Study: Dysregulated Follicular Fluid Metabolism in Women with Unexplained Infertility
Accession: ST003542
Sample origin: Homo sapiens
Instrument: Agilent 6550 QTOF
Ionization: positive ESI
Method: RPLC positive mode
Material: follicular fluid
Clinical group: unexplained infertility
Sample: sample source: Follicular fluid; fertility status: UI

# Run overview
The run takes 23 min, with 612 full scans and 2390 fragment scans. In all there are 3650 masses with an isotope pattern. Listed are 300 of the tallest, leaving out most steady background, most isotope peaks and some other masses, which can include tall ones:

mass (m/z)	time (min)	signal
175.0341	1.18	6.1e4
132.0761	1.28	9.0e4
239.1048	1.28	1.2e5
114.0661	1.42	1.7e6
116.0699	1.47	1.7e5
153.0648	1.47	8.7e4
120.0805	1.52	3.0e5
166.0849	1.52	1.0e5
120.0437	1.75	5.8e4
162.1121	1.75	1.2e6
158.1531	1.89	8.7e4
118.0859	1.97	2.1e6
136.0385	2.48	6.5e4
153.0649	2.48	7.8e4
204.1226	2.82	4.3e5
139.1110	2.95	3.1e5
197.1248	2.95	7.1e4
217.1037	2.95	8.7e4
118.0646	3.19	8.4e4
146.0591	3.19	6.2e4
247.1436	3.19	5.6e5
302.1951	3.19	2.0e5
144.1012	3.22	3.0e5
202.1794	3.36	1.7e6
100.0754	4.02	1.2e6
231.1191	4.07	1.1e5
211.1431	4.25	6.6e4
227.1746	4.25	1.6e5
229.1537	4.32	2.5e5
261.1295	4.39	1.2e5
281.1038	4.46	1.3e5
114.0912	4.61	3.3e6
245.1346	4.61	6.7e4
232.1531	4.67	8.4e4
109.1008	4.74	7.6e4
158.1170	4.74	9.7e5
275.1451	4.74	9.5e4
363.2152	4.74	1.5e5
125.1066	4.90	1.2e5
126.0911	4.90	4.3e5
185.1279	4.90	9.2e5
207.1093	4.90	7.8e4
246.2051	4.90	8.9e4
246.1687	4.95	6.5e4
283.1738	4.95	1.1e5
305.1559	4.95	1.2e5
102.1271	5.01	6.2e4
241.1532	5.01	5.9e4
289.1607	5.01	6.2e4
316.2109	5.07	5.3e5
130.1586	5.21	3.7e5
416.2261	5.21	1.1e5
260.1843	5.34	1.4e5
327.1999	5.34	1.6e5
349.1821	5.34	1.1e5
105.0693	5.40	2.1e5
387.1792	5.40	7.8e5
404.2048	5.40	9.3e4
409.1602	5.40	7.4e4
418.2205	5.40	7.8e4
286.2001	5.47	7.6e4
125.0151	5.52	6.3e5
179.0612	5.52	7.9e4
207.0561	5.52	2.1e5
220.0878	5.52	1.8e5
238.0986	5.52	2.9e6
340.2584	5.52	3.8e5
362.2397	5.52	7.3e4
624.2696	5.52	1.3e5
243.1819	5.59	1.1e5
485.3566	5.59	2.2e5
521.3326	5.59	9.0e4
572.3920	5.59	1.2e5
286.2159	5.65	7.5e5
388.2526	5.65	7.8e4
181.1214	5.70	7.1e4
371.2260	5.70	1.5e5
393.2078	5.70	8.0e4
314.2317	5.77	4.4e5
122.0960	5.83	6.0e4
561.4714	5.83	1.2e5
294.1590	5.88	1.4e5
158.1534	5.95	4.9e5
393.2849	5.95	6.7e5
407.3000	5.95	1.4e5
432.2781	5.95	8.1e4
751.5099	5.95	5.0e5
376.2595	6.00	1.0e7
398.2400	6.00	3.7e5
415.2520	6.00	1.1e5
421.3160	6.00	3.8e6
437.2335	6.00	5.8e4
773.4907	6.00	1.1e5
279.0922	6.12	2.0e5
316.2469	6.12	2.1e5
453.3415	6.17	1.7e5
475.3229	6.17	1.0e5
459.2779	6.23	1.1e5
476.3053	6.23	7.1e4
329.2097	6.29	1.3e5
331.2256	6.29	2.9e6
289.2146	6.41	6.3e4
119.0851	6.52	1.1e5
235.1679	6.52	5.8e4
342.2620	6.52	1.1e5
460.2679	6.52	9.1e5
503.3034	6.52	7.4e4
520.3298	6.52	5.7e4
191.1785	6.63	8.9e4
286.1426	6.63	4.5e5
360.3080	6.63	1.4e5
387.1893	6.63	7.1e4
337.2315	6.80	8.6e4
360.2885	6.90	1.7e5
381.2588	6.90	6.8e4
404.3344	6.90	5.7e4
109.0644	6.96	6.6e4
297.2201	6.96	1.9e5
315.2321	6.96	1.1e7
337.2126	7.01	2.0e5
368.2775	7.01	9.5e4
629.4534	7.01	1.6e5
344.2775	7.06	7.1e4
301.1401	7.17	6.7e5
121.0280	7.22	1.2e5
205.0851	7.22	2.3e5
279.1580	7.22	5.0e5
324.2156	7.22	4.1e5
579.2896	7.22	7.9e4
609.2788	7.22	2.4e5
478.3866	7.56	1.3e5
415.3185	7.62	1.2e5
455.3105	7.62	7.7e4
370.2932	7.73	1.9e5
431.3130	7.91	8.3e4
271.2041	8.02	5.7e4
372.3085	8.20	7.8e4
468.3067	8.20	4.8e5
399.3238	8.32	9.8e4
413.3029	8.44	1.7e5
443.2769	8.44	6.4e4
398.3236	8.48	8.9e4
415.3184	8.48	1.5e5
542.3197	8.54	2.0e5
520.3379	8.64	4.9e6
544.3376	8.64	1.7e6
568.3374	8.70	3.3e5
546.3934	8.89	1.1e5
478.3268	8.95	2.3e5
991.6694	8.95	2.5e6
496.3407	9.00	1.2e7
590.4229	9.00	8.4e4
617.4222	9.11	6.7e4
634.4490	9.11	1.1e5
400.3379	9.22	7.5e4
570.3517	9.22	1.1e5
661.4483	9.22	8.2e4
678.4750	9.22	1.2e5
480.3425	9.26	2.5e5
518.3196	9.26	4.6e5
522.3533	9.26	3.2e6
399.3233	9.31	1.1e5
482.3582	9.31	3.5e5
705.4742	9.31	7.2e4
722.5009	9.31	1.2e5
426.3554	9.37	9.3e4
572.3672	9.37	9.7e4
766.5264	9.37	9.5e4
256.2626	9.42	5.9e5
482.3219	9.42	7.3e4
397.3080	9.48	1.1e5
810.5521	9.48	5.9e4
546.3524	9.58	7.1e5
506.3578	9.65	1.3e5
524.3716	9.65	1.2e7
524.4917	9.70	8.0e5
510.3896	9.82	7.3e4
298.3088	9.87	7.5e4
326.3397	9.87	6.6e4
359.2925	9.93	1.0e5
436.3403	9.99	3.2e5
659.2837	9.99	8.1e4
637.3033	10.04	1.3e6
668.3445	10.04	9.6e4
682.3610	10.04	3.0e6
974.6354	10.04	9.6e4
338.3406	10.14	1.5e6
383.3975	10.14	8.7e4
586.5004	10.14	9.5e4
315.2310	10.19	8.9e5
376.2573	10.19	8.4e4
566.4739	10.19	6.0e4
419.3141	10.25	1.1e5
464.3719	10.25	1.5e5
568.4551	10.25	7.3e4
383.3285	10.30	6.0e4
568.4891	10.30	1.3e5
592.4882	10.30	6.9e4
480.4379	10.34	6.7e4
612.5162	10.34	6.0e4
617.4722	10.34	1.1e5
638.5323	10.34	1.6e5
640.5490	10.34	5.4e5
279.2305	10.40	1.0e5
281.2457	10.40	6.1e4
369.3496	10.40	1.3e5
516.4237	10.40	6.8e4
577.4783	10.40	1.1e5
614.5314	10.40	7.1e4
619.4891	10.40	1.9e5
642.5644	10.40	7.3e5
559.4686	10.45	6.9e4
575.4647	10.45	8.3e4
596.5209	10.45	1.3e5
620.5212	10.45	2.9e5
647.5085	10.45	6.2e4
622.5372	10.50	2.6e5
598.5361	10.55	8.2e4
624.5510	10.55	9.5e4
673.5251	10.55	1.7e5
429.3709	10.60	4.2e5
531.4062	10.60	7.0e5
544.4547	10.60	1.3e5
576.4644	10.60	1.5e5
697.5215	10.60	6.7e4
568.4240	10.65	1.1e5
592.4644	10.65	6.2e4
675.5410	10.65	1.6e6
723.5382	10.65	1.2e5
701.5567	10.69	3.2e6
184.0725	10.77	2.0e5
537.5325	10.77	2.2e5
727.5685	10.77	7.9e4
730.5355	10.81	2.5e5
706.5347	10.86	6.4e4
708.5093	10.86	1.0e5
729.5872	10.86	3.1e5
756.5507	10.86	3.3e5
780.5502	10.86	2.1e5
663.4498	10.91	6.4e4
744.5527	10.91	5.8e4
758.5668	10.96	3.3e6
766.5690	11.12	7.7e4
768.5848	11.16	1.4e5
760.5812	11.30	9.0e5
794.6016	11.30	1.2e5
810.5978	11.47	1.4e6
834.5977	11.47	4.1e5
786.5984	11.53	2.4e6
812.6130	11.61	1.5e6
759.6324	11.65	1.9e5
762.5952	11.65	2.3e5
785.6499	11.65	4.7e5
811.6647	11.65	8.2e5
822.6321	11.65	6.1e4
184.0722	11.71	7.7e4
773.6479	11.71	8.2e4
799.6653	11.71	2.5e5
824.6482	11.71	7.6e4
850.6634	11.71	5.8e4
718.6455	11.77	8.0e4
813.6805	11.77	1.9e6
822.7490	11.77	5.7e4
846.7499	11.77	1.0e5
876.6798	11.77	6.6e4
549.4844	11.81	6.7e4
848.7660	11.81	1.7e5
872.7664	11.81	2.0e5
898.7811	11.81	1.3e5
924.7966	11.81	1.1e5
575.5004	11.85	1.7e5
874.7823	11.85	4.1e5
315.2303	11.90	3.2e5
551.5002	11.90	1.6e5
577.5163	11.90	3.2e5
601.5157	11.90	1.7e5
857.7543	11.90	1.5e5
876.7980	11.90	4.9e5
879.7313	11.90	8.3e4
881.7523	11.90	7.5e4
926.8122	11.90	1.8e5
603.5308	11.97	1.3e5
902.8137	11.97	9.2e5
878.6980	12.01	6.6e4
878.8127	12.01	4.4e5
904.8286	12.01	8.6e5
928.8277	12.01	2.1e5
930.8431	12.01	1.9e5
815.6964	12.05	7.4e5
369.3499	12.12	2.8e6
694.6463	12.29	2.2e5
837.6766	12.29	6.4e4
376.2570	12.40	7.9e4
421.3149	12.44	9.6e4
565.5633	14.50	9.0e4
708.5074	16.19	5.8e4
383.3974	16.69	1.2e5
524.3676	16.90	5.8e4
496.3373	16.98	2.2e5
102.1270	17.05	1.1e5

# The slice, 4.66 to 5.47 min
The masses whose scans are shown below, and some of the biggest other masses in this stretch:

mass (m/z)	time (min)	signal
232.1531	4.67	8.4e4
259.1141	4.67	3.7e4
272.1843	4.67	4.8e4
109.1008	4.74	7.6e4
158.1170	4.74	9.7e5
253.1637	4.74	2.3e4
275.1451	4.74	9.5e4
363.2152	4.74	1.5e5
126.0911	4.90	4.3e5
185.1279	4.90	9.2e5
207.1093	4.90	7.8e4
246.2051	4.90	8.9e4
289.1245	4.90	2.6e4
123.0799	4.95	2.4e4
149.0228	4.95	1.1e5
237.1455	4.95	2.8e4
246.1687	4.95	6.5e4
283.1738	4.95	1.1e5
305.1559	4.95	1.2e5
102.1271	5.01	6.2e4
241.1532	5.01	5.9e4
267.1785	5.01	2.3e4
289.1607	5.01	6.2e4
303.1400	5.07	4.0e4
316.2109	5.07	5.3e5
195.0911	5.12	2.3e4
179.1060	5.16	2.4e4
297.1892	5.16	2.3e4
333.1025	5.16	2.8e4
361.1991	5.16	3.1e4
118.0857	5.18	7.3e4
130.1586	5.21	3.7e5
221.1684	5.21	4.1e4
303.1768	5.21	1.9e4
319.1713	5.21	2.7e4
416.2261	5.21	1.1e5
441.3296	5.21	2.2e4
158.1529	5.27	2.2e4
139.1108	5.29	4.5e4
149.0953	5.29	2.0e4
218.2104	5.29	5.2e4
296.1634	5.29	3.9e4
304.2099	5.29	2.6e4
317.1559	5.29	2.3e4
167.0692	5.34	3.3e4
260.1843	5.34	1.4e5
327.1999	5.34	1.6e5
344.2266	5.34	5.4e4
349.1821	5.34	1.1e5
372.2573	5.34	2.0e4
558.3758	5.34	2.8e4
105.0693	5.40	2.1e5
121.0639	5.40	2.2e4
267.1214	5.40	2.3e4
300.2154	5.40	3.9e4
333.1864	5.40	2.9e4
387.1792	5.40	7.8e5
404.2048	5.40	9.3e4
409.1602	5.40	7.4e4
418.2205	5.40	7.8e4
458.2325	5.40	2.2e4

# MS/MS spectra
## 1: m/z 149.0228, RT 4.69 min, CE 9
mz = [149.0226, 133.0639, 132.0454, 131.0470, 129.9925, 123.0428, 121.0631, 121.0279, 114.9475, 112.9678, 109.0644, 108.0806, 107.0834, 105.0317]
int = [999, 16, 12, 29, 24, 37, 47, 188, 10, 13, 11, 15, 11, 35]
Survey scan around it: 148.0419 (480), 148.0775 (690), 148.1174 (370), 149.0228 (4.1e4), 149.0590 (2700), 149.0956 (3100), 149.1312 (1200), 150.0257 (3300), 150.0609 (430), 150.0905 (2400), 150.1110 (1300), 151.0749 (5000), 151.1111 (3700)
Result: Ion formula C8H5O3+; adduct and structure open. A better scan would help confirm this.
Peak assignments: m/z 149.0226 C8H5O3+ precursor; m/z 121.0279 C7H5O2+

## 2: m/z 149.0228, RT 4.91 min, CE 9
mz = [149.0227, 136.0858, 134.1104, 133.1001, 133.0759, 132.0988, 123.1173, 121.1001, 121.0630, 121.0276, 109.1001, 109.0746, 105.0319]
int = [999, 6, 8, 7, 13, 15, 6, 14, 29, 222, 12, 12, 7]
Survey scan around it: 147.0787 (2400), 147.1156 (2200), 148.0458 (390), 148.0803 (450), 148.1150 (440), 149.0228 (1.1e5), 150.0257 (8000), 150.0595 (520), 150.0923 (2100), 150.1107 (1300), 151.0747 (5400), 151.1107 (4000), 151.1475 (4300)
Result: Ion formula C8H5O3+; adduct and structure open. A better scan would help confirm this.
Peak assignments: m/z 149.0227 C8H5O3+ precursor; m/z 121.0276 C7H5O2+

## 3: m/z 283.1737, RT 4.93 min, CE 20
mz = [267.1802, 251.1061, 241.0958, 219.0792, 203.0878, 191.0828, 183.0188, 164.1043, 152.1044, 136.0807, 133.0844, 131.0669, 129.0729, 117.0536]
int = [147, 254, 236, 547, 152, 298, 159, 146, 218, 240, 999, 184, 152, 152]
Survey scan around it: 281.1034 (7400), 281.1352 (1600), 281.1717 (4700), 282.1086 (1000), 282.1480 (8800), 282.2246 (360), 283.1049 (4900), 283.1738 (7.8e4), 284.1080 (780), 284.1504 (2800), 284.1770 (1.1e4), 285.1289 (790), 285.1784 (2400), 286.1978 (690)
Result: Best ion formula, uncertain: C12H27O7+. Some main peaks are unassigned, so the spectrum may be mixed.

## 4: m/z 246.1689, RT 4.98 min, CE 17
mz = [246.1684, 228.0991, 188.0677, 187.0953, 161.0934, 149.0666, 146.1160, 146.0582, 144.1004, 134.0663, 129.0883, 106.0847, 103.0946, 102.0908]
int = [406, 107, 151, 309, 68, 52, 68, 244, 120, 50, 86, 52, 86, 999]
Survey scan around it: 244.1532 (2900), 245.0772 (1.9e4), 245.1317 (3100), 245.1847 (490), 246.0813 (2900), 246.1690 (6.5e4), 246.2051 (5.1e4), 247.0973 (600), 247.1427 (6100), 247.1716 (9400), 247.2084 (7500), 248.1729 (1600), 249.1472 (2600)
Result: Ion formula C12H24NO4+; adduct and structure open. A better scan would help confirm this.
Peak assignments: m/z 246.1684 C12H24NO4+ precursor; m/z 187.0953 C9H15O4+; m/z 146.1160 C7H16NO2+; m/z 144.1004 C7H14NO2+; m/z 106.0847 C4H12NO2+; m/z 102.0908 C5H12NO+

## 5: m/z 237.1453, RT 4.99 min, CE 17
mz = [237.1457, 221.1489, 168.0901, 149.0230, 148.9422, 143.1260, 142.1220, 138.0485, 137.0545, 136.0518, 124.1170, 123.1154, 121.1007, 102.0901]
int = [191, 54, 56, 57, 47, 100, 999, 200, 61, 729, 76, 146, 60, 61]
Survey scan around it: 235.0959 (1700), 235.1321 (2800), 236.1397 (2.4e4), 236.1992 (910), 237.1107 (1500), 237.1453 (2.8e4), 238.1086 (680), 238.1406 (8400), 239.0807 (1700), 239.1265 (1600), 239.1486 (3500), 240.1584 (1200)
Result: Small ions: 142.1220 C8H16NO+, 123.1154 C9H15+. Formula: undetermined. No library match.

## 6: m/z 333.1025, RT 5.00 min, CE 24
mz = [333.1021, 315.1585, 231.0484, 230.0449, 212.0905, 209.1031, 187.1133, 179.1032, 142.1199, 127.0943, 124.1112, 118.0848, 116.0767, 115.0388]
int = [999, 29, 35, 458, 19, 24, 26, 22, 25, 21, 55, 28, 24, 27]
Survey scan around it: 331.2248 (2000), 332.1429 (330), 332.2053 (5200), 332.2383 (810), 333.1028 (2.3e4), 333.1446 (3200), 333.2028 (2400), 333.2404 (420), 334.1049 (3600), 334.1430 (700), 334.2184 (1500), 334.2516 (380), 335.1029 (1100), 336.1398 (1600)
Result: Small ions: 124.1112 C8H14N+, 115.0388 C5H7O3+. Formula: undetermined. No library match.

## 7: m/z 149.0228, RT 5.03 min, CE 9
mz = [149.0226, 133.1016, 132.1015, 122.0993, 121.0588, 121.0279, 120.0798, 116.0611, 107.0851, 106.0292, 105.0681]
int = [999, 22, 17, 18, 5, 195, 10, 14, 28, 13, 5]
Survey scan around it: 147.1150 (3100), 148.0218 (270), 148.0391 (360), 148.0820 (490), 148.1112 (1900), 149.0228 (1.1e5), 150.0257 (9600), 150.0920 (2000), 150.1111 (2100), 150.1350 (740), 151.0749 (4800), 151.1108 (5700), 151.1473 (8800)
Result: Ion formula C8H5O3+; adduct and structure open. A better scan would help confirm this.
Peak assignments: m/z 149.0226 C8H5O3+ precursor; m/z 121.0279 C7H5O2+

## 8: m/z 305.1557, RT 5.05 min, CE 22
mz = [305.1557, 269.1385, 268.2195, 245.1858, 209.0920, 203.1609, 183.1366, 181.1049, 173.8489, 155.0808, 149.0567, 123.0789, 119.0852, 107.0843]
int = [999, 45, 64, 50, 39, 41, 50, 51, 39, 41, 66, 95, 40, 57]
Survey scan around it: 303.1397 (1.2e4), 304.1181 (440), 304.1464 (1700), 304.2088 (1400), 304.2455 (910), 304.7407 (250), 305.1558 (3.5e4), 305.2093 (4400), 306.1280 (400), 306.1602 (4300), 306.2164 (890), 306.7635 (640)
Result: Best ion formula, uncertain: C12H26NaO7+. Another ion of the same compound would help confirm this.

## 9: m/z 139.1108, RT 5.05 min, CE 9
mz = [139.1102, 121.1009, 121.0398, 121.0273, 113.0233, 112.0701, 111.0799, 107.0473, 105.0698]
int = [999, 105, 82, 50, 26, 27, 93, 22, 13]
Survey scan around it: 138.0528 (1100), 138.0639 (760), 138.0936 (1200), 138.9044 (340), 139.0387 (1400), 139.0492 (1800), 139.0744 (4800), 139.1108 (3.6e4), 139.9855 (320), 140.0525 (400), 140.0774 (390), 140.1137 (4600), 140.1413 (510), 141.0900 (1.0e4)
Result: C9H15O+; most likely C9H14O as [M+H]+. No structure assigned.
Peak assignments: m/z 139.1102 C9H15O+ precursor; m/z 121.1009 C9H13+; m/z 111.0799 C7H11O+; m/z 105.0698 C8H9+
Ranked candidates for C9H14O [M+H]+: Isophorone, CC1=CC(=O)CC(C)(C)C1 0.34; CC(=O)C1CC=C(C)CC1 0.04; 2,5-bis(ethenyl)-2-methyloxolane, C=CC1CCC(C)(C=C)O1 0.03; other 0.59

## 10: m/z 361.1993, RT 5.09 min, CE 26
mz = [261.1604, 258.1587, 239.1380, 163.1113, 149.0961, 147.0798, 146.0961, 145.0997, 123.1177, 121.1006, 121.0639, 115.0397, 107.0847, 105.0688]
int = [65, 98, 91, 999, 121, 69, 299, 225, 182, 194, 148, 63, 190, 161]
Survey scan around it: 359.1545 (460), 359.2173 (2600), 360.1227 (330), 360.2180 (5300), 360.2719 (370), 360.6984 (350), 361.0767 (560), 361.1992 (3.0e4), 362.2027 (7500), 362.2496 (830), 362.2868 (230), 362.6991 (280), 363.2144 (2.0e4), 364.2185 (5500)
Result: [M+H]+ of C21H28O5, probably Cortisone, CC12CCC(=O)C=C1CCC1C2C(=O)CC2(C)C1CCC2(O)C(=O)CO.
Peak assignments: m/z 163.1113 C11H15O+; m/z 149.0961 C10H13O+; m/z 147.0798 C10H11O+; m/z 145.0997 C11H13+; m/z 121.1006 C9H13+; m/z 121.0639 C8H9O+; m/z 107.0847 C8H11+; m/z 105.0688 C8H9+
Ranked candidates for C21H28O5 [M+H]+: Cortisone, CC12CCC(=O)C=C1CCC1C2C(=O)CC2(C)C1CCC2(O)C(=O)CO 0.71; other 0.29

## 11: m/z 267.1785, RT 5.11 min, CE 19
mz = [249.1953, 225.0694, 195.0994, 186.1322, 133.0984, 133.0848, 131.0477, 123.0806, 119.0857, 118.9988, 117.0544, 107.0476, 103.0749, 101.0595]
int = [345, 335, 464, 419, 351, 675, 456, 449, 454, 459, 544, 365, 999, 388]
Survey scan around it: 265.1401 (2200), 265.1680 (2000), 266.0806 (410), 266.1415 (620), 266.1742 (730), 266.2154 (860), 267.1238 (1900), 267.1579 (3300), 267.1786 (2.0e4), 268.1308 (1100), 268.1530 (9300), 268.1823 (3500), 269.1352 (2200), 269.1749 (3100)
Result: Small ions: 103.0749 C5H11O2+. Formula: undetermined. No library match.

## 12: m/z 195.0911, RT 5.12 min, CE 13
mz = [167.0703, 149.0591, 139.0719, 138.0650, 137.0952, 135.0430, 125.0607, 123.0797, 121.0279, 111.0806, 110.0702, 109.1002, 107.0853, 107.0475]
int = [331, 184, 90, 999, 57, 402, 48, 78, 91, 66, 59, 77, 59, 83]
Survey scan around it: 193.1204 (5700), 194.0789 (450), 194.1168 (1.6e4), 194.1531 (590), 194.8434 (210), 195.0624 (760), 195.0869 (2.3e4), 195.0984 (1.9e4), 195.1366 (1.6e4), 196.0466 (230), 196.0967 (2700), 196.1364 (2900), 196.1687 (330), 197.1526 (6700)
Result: Small ions: 109.1002 C8H13+. Formula: undetermined. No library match.

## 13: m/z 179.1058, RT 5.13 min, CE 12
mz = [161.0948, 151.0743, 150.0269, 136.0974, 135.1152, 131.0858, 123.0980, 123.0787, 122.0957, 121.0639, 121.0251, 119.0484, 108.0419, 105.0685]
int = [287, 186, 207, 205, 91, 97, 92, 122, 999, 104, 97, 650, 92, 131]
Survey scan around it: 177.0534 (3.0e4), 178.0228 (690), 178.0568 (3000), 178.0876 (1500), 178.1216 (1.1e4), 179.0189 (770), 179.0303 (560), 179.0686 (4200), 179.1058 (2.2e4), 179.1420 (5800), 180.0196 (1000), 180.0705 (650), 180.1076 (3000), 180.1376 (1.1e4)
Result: Ion formula C11H15O2+; adduct and structure open.

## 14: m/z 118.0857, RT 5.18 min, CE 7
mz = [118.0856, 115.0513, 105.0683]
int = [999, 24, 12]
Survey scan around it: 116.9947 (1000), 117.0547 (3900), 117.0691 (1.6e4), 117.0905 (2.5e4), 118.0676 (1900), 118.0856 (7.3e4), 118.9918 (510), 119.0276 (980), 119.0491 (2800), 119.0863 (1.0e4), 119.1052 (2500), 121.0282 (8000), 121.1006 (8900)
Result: Ion formula C5H12NO2+; adduct and structure open. A better scan would help confirm this.

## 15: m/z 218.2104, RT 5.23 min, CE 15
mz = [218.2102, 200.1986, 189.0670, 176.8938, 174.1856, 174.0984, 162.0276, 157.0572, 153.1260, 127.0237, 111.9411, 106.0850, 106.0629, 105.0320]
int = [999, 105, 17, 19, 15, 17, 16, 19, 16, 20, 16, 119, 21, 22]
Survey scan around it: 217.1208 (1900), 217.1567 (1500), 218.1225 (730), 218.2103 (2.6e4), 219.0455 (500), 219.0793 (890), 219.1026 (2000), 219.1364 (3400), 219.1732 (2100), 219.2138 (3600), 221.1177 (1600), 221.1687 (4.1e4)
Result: Ion formula C12H28NO2+; adduct and structure open. A better scan would help confirm this.

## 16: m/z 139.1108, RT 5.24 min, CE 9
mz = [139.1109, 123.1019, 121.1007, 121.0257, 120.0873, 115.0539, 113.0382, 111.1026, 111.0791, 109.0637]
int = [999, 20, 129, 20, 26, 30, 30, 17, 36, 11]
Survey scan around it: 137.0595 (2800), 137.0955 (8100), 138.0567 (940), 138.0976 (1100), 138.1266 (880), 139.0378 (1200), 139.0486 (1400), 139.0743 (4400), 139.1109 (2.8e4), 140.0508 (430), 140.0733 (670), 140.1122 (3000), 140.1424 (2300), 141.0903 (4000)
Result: C9H15O+; most likely C9H14O as [M+H]+. No structure assigned.
Peak assignments: m/z 139.1109 C9H15O+ precursor; m/z 121.1007 C9H13+; m/z 111.0791 C7H11O+; m/z 109.0637 C7H9O+
Ranked candidates for C9H14O [M+H]+: CC(=O)C1CC=C(C)CC1 0.18; 3-ethyl-2-methylcyclohexa-1,5-dien-1-ol, CCC1CC=CC(O)=C1C 0.03; other 0.79

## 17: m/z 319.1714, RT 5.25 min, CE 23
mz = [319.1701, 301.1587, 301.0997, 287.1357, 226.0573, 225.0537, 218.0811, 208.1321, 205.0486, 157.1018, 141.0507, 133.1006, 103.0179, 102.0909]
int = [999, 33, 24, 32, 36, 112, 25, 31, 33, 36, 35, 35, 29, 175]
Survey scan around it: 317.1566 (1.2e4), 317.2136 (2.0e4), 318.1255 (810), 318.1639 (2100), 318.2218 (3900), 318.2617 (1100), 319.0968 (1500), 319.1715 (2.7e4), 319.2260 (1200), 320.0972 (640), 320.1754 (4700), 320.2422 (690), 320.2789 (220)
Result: Small ions: 133.1006 C10H13+, 102.0909 C5H12NO+. Formula: undetermined. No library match.

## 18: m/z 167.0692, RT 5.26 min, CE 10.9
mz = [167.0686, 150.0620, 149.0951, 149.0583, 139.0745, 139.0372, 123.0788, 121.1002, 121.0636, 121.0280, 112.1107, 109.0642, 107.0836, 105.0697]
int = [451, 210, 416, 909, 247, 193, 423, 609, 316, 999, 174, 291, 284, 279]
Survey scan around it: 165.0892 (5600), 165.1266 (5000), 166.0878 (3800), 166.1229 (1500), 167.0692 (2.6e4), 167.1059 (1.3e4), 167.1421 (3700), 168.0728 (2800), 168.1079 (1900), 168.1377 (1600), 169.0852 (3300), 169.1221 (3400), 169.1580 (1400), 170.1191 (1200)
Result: C9H11O3+; most likely C9H10O3 as [M+H]+. No structure assigned.
Peak assignments: m/z 149.0583 C9H9O2+; m/z 139.0745 C8H11O2+; m/z 123.0788 C8H11O+; m/z 121.0636 C8H9O+; m/z 121.0280 C7H5O2+; m/z 109.0642 C7H9O+; m/z 105.0697 C8H9+

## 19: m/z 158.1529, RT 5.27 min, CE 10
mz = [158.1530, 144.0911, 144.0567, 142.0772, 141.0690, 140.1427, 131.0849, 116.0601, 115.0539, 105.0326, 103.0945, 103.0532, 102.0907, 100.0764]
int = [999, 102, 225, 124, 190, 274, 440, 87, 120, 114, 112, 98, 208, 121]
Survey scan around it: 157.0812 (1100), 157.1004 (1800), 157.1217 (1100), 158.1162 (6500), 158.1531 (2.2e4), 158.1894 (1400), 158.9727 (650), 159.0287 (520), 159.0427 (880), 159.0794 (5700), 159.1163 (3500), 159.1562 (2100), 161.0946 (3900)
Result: Best ion formula, uncertain: C9H20NO+. A better scan would help confirm this.

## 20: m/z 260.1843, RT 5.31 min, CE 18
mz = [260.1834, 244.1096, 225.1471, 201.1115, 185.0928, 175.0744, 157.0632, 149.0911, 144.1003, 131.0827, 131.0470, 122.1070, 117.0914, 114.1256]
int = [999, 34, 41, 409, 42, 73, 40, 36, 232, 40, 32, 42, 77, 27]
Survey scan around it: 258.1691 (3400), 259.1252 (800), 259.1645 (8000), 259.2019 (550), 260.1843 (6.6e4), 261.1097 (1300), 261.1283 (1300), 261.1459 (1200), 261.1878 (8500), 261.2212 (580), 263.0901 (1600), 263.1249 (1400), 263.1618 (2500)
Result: Best ion formula, uncertain: C13H26NO4+.
Peak assignments: m/z 260.1834 C13H26NO4+ precursor; m/z 225.1471 C13H21O3+; m/z 201.1115 C10H17O4+; m/z 144.1003 C7H14NO2+

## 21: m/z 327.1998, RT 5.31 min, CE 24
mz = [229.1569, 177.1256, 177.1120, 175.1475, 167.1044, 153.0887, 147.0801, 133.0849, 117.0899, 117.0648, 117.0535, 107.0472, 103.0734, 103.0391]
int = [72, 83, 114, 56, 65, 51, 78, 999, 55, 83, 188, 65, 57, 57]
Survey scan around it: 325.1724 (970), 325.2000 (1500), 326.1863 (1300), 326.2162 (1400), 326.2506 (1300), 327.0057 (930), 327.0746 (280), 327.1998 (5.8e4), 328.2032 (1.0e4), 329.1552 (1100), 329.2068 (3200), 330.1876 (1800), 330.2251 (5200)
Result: [M+H]+ of C14H30O8; best candidate, uncertain: heptaethylene glycol, OCCOCCOCCOCCOCCOCCOCCO.
Peak assignments: m/z 177.1256 C12H17O+; m/z 177.1120 C8H17O4+; m/z 175.1475 C13H19+; m/z 147.0801 C10H11O+; m/z 133.0849 C6H13O3+; m/z 117.0899 C6H13O2+; m/z 117.0535 C5H9O3+; m/z 103.0391 C4H7O3+
Ranked candidates for C14H30O8 [M+H]+: heptaethylene glycol, OCCOCCOCCOCCOCCOCCOCCO 0.61; other 0.39

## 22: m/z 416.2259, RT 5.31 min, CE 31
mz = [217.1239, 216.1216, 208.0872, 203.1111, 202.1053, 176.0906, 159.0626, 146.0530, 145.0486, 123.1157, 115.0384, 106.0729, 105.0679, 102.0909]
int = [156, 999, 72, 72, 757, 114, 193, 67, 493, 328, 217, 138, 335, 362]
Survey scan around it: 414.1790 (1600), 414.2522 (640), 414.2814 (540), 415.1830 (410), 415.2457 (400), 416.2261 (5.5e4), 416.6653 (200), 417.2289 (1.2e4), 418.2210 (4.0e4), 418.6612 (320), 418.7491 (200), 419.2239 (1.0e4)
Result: C20H34NO8+; most likely C20H33NO8 as [M+H]+. No structure assigned. A better scan would help confirm this.
Peak assignments: m/z 216.1216 C10H18NO4+; m/z 202.1053 C9H16NO4+; m/z 176.0906 C7H14NO4+; m/z 145.0486 C6H9O4+; m/z 123.1157 C9H15+; m/z 115.0384 C5H7O3+; m/z 102.0909 C5H12NO+
Ranked candidates for C20H33NO8 [M+H]+: COC(=O)CCC(=O)OCCN1C(C)(C)CC(OC(=O)CCC(=O)O)CC1(C)C (in silico) 0.16; other 0.84

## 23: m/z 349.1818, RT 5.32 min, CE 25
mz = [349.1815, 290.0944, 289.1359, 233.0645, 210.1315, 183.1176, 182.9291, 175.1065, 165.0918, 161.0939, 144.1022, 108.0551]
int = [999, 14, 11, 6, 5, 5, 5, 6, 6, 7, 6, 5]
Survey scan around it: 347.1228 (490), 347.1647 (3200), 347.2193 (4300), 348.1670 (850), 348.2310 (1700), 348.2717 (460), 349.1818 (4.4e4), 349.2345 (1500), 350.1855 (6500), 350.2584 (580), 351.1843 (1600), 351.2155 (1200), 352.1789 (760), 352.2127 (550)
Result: Elutes with scan 21, and together they fit one molecule, C14H30O8, as [M+H]+ there and [M+Na]+ here. So this ion is probably C14H30NaO8+.

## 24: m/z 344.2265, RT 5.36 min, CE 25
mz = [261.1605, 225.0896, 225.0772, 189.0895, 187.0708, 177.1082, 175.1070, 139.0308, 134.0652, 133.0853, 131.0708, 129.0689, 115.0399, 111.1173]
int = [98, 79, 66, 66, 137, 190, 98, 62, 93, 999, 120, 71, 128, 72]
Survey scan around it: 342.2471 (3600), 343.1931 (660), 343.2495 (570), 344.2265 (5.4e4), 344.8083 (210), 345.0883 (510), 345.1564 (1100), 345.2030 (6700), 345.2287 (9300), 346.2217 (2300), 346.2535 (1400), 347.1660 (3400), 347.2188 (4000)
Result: Comes out with scan 21, and together they fit one molecule, C14H30O8, as [M+H]+ there and [M+NH4]+ here. [M+NH4]+ of C14H30O8; best candidate, uncertain: heptaethylene glycol, OCCOCCOCCOCCOCCOCCOCCO. Another ion of the same compound would help confirm this.
Peak assignments: m/z 189.0895 C12H13O2+; m/z 133.0853 C6H13O3+; m/z 129.0689 C10H9+

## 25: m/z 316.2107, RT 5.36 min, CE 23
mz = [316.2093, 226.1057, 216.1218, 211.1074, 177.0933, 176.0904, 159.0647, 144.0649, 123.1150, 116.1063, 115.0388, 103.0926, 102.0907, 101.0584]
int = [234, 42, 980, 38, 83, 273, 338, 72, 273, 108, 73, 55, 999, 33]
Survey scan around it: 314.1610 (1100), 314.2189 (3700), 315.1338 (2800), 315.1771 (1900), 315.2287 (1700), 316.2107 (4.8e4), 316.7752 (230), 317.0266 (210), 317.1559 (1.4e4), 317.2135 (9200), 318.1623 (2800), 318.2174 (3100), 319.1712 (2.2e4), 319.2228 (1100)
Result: [M+H]+ of C16H29NO5; best candidate, uncertain: COC(=O)CCC(=O)OCCN1C(C)(C)CC(O)CC1(C)C. Class: Fatty Acyls.
Peak assignments: m/z 316.2093 C16H30NO5+ precursor; m/z 216.1218 C10H18NO4+; m/z 176.0904 C7H14NO4+; m/z 159.0647 C7H11O4+; m/z 144.0649 C6H10NO3+; m/z 116.1063 C6H14NO+; m/z 115.0388 C5H7O3+; m/z 102.0907 C5H12NO+
Ranked candidates for C16H29NO5 [M+H]+: COC(=O)CCC(=O)OCCN1C(C)(C)CC(O)CC1(C)C 0.59; C=C(CC(=O)OC)OOCCN1C(C)(C)CC(O)CC1(C)C 0.07; COC(=O)CCC(=O)OCCN1C(C)(C)CCC(O)C1(C)C 0.05; other 0.29

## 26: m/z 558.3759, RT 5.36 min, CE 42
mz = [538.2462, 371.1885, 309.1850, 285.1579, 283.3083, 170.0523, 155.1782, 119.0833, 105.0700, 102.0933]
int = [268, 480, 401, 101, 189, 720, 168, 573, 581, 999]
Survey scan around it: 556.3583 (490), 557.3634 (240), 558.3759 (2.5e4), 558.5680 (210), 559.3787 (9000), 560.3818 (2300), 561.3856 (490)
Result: Small ions: 155.1782 C11H23+, 105.0700 C8H9+. Formula: undetermined. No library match.

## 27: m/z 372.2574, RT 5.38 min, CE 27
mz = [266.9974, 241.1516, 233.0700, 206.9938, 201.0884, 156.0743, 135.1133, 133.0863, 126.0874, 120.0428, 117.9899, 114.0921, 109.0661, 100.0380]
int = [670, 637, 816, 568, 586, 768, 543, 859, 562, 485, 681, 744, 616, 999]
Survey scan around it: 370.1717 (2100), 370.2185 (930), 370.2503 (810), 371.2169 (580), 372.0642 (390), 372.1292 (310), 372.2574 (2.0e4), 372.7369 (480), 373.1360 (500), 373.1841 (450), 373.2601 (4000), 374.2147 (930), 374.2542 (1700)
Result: Small ions: 100.0380 C4H6NO2+. Formula: undetermined. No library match.

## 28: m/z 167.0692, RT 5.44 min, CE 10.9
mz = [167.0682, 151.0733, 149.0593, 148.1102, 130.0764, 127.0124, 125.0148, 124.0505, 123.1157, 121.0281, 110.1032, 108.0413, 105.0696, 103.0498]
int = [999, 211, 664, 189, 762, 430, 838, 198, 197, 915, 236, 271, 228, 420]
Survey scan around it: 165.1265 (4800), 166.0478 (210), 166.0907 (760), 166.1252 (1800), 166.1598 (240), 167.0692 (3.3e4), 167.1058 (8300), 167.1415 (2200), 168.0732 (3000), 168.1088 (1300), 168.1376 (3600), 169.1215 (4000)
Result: Ion formula C9H11O3+; adduct and structure open.

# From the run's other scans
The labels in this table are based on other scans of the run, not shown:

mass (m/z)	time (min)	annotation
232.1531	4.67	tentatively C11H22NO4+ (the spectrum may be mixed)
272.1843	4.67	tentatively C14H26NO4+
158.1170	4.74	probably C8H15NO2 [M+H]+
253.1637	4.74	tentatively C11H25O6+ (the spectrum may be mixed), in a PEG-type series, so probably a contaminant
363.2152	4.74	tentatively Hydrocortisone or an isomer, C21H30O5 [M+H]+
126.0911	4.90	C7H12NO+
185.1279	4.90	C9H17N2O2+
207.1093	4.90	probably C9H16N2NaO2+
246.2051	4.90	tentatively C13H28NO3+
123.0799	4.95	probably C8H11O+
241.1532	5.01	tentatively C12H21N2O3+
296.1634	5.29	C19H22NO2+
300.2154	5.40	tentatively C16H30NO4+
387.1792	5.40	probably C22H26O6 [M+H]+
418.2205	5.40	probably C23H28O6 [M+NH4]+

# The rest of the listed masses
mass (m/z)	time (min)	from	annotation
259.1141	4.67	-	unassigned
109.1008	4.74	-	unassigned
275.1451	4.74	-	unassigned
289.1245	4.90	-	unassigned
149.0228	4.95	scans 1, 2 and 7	probably C8H5O3+
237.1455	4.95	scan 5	unassigned
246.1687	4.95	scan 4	probably C12H24NO4+
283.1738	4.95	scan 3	tentatively C12H27O7+ (the spectrum may be mixed), in a PEG-type series, so probably a contaminant
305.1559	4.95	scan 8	tentatively C12H26NaO7+, in a PEG-type series, so probably a contaminant
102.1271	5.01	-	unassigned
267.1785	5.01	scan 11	unassigned
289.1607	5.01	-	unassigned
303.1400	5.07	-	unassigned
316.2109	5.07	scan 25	tentatively COC(=O)CCC(=O)OCCN1C(C)(C)CC(O)CC1(C)C, C16H29NO5 [M+H]+, usually a lab contaminant
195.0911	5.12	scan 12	unassigned
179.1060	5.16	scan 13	probably C11H15O2+
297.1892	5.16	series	probably a PEG-type polymer or detergent, in a series with steps of C2H4O
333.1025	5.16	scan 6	unassigned
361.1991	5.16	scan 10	likely Cortisone, C21H28O5 [M+H]+
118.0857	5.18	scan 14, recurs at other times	probably C5H12NO2+ (perhaps background, or a peak's tail)
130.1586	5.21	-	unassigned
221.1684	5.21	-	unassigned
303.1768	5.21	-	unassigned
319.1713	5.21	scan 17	unassigned
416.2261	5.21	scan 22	probably C20H33NO8 [M+H]+
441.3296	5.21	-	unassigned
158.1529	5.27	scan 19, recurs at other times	tentatively C9H20NO+ (perhaps background, or a peak's tail)
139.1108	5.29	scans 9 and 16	probably C9H14O [M+H]+
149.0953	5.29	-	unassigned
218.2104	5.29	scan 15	probably C12H28NO2+
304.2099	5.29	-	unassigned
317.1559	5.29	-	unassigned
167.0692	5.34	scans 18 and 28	probably C9H10O3 [M+H]+
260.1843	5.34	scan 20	tentatively C13H26NO4+
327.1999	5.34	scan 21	tentatively heptaethylene glycol, C14H30O8 [M+H]+, usually a lab contaminant
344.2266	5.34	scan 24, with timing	probably [M+NH4]+ of the molecule that gives 327.1999 (tentatively heptaethylene glycol), usually a lab contaminant
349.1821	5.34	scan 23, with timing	probably [M+Na]+ of the molecule that gives 327.1999 (tentatively heptaethylene glycol), usually a lab contaminant
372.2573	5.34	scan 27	unassigned
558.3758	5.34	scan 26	unassigned
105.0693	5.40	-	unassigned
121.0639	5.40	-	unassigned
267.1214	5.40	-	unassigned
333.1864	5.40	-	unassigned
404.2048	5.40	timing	probably [M+NH4]+ of the molecule that gives 387.1792 (C22H26O6)
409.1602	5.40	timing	probably [M+Na]+ of the molecule that gives 387.1792 (C22H26O6)
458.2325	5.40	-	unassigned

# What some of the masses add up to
- At 5.34 min, 3 masses probably come from one molecule, tentatively heptaethylene glycol (C14H30O8), usually a lab contaminant: 327.1999 [M+H]+, 349.1821 [M+Na]+ and 344.2266 [M+NH4]+.
- At 5.40 min, 3 masses probably come from one molecule, C22H26O6: 387.1792 [M+H]+, 409.1602 [M+Na]+ and 404.2048 [M+NH4]+.